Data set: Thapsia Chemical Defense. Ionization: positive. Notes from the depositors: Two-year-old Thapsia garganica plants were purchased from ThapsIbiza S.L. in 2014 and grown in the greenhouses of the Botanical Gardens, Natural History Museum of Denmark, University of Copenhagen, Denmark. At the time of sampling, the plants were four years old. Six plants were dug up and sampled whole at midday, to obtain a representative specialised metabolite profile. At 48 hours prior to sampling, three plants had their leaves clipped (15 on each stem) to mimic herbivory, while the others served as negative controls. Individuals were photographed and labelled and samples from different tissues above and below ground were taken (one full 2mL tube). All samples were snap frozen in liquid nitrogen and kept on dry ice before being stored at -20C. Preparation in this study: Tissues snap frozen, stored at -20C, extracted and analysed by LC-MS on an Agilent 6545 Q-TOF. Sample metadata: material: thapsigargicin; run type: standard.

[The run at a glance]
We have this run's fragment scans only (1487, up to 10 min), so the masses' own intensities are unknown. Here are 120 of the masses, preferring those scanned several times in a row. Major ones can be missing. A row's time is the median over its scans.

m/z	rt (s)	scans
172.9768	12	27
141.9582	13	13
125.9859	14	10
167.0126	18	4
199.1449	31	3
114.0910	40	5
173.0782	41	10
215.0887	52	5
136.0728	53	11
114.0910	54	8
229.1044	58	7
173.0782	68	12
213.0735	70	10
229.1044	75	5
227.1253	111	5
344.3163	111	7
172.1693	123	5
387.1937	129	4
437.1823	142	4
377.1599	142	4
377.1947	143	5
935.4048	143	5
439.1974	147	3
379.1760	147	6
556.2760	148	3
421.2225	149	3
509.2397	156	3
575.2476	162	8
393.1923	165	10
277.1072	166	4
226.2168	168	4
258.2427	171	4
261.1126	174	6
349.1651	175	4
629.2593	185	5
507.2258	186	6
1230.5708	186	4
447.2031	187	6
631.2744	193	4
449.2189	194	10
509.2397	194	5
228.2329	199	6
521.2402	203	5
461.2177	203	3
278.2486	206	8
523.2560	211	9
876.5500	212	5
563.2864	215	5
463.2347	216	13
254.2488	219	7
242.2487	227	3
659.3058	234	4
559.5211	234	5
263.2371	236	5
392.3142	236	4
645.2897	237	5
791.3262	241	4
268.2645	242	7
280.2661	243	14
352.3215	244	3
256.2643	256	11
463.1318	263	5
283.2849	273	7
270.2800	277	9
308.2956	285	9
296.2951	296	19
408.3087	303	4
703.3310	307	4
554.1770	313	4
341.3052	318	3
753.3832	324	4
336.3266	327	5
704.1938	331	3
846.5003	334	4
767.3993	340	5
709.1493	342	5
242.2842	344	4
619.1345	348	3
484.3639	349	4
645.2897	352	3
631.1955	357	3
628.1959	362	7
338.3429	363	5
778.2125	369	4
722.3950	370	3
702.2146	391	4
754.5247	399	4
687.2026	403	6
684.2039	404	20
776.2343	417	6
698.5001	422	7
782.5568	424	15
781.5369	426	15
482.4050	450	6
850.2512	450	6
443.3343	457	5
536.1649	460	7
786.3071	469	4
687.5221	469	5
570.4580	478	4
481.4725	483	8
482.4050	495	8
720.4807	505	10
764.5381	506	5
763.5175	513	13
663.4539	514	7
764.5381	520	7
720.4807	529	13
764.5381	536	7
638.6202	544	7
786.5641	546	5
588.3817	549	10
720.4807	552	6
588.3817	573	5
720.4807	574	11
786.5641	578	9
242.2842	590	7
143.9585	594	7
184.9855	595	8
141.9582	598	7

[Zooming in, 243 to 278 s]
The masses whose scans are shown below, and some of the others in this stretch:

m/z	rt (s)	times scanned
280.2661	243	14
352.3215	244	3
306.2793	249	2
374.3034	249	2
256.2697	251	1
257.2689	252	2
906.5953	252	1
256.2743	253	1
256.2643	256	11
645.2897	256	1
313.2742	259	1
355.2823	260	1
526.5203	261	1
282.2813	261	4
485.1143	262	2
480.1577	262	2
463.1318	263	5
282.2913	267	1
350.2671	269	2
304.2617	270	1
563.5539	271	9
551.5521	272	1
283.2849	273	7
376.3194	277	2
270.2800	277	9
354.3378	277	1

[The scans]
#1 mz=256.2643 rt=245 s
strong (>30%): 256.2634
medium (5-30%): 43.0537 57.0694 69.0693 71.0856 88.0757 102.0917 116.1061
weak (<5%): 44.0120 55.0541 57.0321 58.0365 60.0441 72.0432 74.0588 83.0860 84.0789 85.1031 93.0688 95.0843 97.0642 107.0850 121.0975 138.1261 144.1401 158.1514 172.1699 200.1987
[M+H]+ of C16H33NO. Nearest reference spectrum Palmitamide, CCCCCCCCCCCCCCCC(N)=O; the fit is partial, so an isomer is as likely. Chain, branch and double-bond positions are not determined.
Peak formulas, by exact mass:
  256.2634 C16H34NO+ (precursor)
  172.1699 C10H22NO+ (loss of C6H12)
  116.1061 C6H14NO+ (loss of C10H20)
  102.0917 C5H12NO+ (loss of C11H22)
  95.0843 C7H11+
  88.0757 C4H10NO+ (loss of C12H24)
  83.0860 C6H11+ (loss of C10H23NO)
  74.0588 C3H8NO+ (loss of C13H26)
  71.0856 C5H11+ (loss of C11H23NO)
  69.0693 C5H9+ (loss of C11H25NO)
  57.0694 C4H9+ (loss of C12H25NO)
  55.0541 C4H7+

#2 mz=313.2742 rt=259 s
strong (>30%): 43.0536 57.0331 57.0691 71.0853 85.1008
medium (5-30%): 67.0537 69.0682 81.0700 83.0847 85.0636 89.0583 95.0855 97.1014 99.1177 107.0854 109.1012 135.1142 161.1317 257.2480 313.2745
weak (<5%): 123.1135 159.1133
Probably MG 16:0, C19H38O4, as [M+H-H2O]+.
Peak formulas, by exact mass:
  313.2745 C19H37O3+ (precursor)
  257.2480 C16H33O2+ (loss of C3H4O)
  161.1317 C12H17+
  109.1012 C8H13+
  107.0854 C8H11+
  99.1177 C7H15+
  97.1014 C7H13+
  95.0855 C7H11+
  85.1008 C6H13+
  85.0636 C5H9O+
  83.0847 C6H11+
  81.0700 C6H9+
  71.0853 C5H11+
  67.0537 C5H7+
  57.0691 C4H9+
  57.0331 C3H5O+
  43.0536 C3H7+

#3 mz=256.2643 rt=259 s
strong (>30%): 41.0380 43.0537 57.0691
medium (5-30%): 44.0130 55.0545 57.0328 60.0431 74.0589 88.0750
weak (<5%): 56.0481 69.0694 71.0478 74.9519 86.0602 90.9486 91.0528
Ion C16H34NO+, likely [M+H]+ of C16H33NO; structure open.
Peak formulas, by exact mass:
  88.0750 C4H10NO+ (loss of C12H24)
  74.0589 C3H8NO+ (loss of C13H26)
  69.0694 C5H9+ (loss of C11H25NO)
  60.0431 C2H6NO+ (loss of C14H28)
  57.0691 C4H9+ (loss of C12H25NO)
  57.0328 C3H5O+ (loss of C13H29N)
  55.0545 C4H7+
  44.0130 CH2NO+
  43.0537 C3H7+
  41.0380 C3H5+

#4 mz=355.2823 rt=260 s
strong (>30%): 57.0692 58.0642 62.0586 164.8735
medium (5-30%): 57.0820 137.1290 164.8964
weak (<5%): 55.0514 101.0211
Ion formula probably C21H39O4+. This scan alone may not settle the call. Much of the strong signal is not assigned to this ion.

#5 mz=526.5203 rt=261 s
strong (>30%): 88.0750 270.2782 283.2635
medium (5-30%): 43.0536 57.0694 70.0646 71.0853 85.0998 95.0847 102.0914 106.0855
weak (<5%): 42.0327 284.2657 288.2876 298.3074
Ion formula C33H68NO3+; adduct and structure open.
Peak formulas, by exact mass:
  288.2876 C17H38NO2+
  283.2635 C18H35O2+
  270.2782 C17H36NO+
  95.0847 C7H11+
  85.0998 C6H13+
  71.0853 C5H11+
  57.0694 C4H9+
  43.0536 C3H7+

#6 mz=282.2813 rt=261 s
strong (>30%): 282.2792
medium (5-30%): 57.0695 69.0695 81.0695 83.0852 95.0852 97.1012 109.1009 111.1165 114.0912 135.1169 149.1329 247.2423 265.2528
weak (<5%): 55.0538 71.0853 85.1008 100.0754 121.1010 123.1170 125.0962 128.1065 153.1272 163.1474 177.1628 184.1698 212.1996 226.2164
Ion formula C18H36NO+; adduct and structure open. Likely class: Fatty Acyls. Possibly formed in the source.
Peak formulas, by exact mass:
  282.2792 C18H36NO+ (precursor)
  265.2528 C18H33O+ (loss of NH3)
  247.2423 C18H31+ (loss of H2O + NH3)
  226.2164 C14H28NO+ (loss of C4H8)
  212.1996 C13H26NO+ (loss of C5H10)
  184.1698 C11H22NO+ (loss of C7H14)
  153.1272 C10H17O+ (loss of C8H19N)
  149.1329 C11H17+
  135.1169 C10H15+
  128.1065 C7H14NO+ (loss of C11H22)
  125.0962 C8H13O+ (loss of C10H23N)
  123.1170 C9H15+ (loss of C9H21NO)
  121.1010 C9H13+
  114.0912 C6H12NO+ (loss of C12H24)
  111.1165 C8H15+ (loss of C10H21NO)
  109.1009 C8H13+ (loss of C10H23NO)
  100.0754 C5H10NO+ (loss of C13H26)
  97.1012 C7H13+ (loss of C11H23NO)
  95.0852 C7H11+ (loss of C11H25NO)
  85.1008 C6H13+ (loss of C12H23NO)
  83.0852 C6H11+ (loss of C12H25NO)
  81.0695 C6H9+
  71.0853 C5H11+
  69.0695 C5H9+
  57.0695 C4H9+
  55.0538 C4H7+

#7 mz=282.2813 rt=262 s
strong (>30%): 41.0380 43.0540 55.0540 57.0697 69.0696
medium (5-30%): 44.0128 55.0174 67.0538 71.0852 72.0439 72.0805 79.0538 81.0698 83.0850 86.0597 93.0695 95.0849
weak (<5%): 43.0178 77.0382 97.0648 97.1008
Ion formula C18H36NO+; adduct and structure open. Possibly formed in the source.
Peak formulas, by exact mass:
  97.0648 C6H9O+ (loss of C12H27N)
  95.0849 C7H11+ (loss of C11H25NO)
  93.0695 C7H9+
  86.0597 C4H8NO+ (loss of C14H28)
  83.0850 C6H11+ (loss of C12H25NO)
  81.0698 C6H9+
  79.0538 C6H7+
  77.0382 C6H5+
  72.0805 C4H10N+
  72.0439 C3H6NO+
  71.0852 C5H11+
  69.0696 C5H9+
  67.0538 C5H7+
  57.0697 C4H9+
  55.0540 C4H7+
  55.0174 C3H3O+
  44.0128 CH2NO+
  43.0540 C3H7+
  41.0380 C3H5+

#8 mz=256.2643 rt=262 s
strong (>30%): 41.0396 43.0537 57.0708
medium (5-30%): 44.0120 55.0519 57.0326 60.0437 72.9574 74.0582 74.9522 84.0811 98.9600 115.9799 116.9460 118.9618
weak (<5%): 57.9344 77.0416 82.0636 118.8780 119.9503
Ion C16H34NO+, likely [M+H]+ of C16H33NO; structure open.
Peak formulas, by exact mass:
  84.0811 C5H10N+ (loss of C11H24O)
  60.0437 C2H6NO+ (loss of C14H28)
  57.0708 C4H9+ (loss of C12H25NO)
  57.0326 C3H5O+ (loss of C13H29N)
  44.0120 CH2NO+
  43.0537 C3H7+
  41.0396 C3H5+

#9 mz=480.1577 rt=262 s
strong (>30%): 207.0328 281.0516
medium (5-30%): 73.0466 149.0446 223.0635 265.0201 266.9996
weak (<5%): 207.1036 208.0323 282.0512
Likely siloxane background ion.

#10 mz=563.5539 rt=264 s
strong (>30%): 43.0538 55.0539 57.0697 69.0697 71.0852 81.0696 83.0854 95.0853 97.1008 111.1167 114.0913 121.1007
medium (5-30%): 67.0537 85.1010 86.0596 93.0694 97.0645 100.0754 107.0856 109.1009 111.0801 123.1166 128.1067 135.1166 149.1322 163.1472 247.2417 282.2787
Ion formula C36H71N2O2+; adduct and structure open.
Peak formulas, by exact mass:
  282.2787 C18H36NO+
  247.2417 C18H31+
  163.1472 C12H19+
  149.1322 C11H17+
  135.1166 C10H15+
  128.1067 C7H14NO+
  123.1166 C9H15+
  121.1007 C9H13+
  114.0913 C6H12NO+
  111.1167 C8H15+
  111.0801 C7H11O+
  109.1009 C8H13+
  107.0856 C8H11+
  100.0754 C5H10NO+
  97.1008 C7H13+
  97.0645 C6H9O+
  95.0853 C7H11+
  93.0694 C7H9+
  86.0596 C4H8NO+
  85.1010 C6H13+
  83.0854 C6H11+
  81.0696 C6H9+
  71.0852 C5H11+
  69.0697 C5H9+
  67.0537 C5H7+
  57.0697 C4H9+
  55.0539 C4H7+
  43.0538 C3H7+

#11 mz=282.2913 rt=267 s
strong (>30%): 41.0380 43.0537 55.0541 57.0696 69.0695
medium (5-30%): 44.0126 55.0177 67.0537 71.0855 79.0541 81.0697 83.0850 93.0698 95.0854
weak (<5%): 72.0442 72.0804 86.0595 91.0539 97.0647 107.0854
By mass alone: 95.0854 C7H11+, 83.0850 C6H11+, 81.0697 C6H9+, 79.0541 C6H7+, 71.0855 C5H11+, 69.0695 C5H9+, 67.0537 C5H7+, 57.0696 C4H9+, 55.0541 C4H7+, 55.0177 C3H3O+, 43.0537 C3H7+, 41.0380 C3H5+. Candidate ion formulas, none certain: C17H36N3+, score 0.09. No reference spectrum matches.

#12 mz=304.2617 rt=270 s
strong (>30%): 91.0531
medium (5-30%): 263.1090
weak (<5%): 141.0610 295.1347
Ion C18H35NNaO+, likely [M+Na]+ of C18H35NO; structure open. Another ion of the same compound would help confirm this.
Peak formulas, by exact mass:
  91.0531 C7H7+

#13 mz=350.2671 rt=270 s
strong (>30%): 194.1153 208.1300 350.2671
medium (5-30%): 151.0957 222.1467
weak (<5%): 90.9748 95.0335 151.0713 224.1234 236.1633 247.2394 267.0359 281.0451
Ion formula probably C19H37NNaO3+.
Peak formulas, by exact mass:
  350.2671 C19H37NNaO3+ (precursor)
  222.1467 C11H21NNaO2+ (loss of C8H16O)
  208.1300 C10H19NNaO2+ (loss of C9H18O)
  194.1153 C9H17NNaO2+ (loss of C10H20O)
  151.0713 C7H12NaO2+ (loss of C12H25NO)

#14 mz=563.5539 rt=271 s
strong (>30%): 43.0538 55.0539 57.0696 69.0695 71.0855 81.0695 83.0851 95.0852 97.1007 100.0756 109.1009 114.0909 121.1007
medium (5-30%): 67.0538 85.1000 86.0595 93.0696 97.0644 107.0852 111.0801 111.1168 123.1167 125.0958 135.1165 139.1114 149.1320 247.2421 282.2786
Ion formula C36H71N2O2+; adduct and structure open.
Peak formulas, by exact mass:
  282.2786 C18H36NO+
  247.2421 C18H31+
  149.1320 C11H17+
  139.1114 C9H15O+
  135.1165 C10H15+
  125.0958 C8H13O+
  123.1167 C9H15+
  121.1007 C9H13+
  114.0909 C6H12NO+
  111.1168 C8H15+
  111.0801 C7H11O+
  109.1009 C8H13+
  107.0852 C8H11+
  100.0756 C5H10NO+
  97.1007 C7H13+
  97.0644 C6H9O+
  95.0852 C7H11+
  93.0696 C7H9+
  86.0595 C4H8NO+
  85.1000 C6H13+
  83.0851 C6H11+
  81.0695 C6H9+
  71.0855 C5H11+
  69.0695 C5H9+
  67.0538 C5H7+
  57.0696 C4H9+
  55.0539 C4H7+
  43.0538 C3H7+

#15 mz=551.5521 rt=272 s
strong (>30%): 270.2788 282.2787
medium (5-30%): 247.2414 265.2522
Ion formula C35H71N2O2+; adduct and structure open.
Peak formulas, by exact mass:
  282.2787 C18H36NO+
  270.2788 C17H36NO+
  265.2522 C18H33O+
  247.2414 C18H31+

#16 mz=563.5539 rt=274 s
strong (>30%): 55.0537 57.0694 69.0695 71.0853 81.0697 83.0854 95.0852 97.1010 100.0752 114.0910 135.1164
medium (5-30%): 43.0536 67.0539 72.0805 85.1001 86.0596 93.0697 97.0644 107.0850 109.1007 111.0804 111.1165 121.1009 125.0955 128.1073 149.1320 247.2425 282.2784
Ion formula C36H71N2O2+; adduct and structure open. Likely class: Fatty Acyls.
Peak formulas, by exact mass:
  282.2784 C18H36NO+
  247.2425 C18H31+
  149.1320 C11H17+
  135.1164 C10H15+
  128.1073 C7H14NO+
  125.0955 C8H13O+
  121.1009 C9H13+
  114.0910 C6H12NO+
  111.1165 C8H15+
  111.0804 C7H11O+
  109.1007 C8H13+
  107.0850 C8H11+
  100.0752 C5H10NO+
  97.1010 C7H13+
  97.0644 C6H9O+
  95.0852 C7H11+
  93.0697 C7H9+
  86.0596 C4H8NO+
  85.1001 C6H13+
  83.0854 C6H11+
  81.0697 C6H9+
  72.0805 C4H10N+
  71.0853 C5H11+
  69.0695 C5H9+
  67.0539 C5H7+
  57.0694 C4H9+
  55.0537 C4H7+
  43.0536 C3H7+

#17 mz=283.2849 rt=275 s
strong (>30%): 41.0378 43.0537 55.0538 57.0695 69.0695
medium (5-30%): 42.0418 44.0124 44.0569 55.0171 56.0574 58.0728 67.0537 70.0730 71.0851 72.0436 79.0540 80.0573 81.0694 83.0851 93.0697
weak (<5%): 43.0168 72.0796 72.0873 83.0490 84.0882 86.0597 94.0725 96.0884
By mass alone: 83.0851 C6H11+, 81.0694 C6H9+, 79.0540 C6H7+, 72.0436 C3H6NO+, 71.0851 C5H11+, 69.0695 C5H9+, 67.0537 C5H7+, 57.0695 C4H9+, 55.0538 C4H7+, 55.0171 C3H3O+, 43.0537 C3H7+, 41.0378 C3H5+. Candidate ion formulas, none certain: C16H35N4+, score 0.10. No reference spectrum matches.

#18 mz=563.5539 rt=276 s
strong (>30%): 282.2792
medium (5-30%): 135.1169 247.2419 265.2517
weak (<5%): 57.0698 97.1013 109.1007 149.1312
Ion formula C36H71N2O2+; adduct and structure open.
Peak formulas, by exact mass:
  282.2792 C18H36NO+
  265.2517 C18H33O+
  247.2419 C18H31+
  149.1312 C11H17+
  135.1169 C10H15+

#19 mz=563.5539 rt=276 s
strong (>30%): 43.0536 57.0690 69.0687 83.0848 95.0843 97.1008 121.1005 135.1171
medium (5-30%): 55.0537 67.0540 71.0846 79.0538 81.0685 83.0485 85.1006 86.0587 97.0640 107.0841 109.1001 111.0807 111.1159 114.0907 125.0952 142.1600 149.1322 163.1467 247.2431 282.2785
Ion formula C36H71N2O2+; adduct and structure open.
Peak formulas, by exact mass:
  282.2785 C18H36NO+
  247.2431 C18H31+
  163.1467 C12H19+
  149.1322 C11H17+
  135.1171 C10H15+
  125.0952 C8H13O+
  121.1005 C9H13+
  114.0907 C6H12NO+
  111.1159 C8H15+
  111.0807 C7H11O+
  109.1001 C8H13+
  107.0841 C8H11+
  97.1008 C7H13+
  97.0640 C6H9O+
  95.0843 C7H11+
  86.0587 C4H8NO+
  85.1006 C6H13+
  83.0848 C6H11+
  83.0485 C5H7O+
  81.0685 C6H9+
  79.0538 C6H7+
  71.0846 C5H11+
  69.0687 C5H9+
  67.0540 C5H7+
  57.0690 C4H9+
  55.0537 C4H7+
  43.0536 C3H7+

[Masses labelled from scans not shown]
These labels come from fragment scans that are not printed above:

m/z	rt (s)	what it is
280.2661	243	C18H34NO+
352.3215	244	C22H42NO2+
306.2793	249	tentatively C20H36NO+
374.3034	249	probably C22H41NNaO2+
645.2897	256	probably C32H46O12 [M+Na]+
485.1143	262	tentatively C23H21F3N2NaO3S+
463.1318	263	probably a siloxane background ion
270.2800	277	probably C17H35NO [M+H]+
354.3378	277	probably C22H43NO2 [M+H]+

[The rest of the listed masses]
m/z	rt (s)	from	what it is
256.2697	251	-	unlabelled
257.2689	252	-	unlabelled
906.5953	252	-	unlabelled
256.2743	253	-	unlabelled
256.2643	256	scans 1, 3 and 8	tentatively Palmitamide or an isomer, C16H33NO [M+H]+, usually a lab contaminant
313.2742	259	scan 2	likely MG 16:0, C19H38O4 [M+H-H2O]+
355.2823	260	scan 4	tentatively C21H39O4+ (the spectrum may be mixed)
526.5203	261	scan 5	C33H68NO3+
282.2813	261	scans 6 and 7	C18H36NO+
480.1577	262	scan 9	probably a siloxane background ion
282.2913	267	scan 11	unlabelled
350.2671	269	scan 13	tentatively C19H37NNaO3+
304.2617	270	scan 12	probably C18H35NO [M+Na]+
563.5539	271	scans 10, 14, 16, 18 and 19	C36H71N2O2+
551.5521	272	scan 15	C35H71N2O2+
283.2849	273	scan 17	unlabelled
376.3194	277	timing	probably [M+Na]+ of the molecule that gives 354.3378 (C22H43NO2)

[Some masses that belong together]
- At 277 s, 2 masses probably come from one molecule, C22H43NO2: 354.3378 [M+H]+ and 376.3194 [M+Na]+.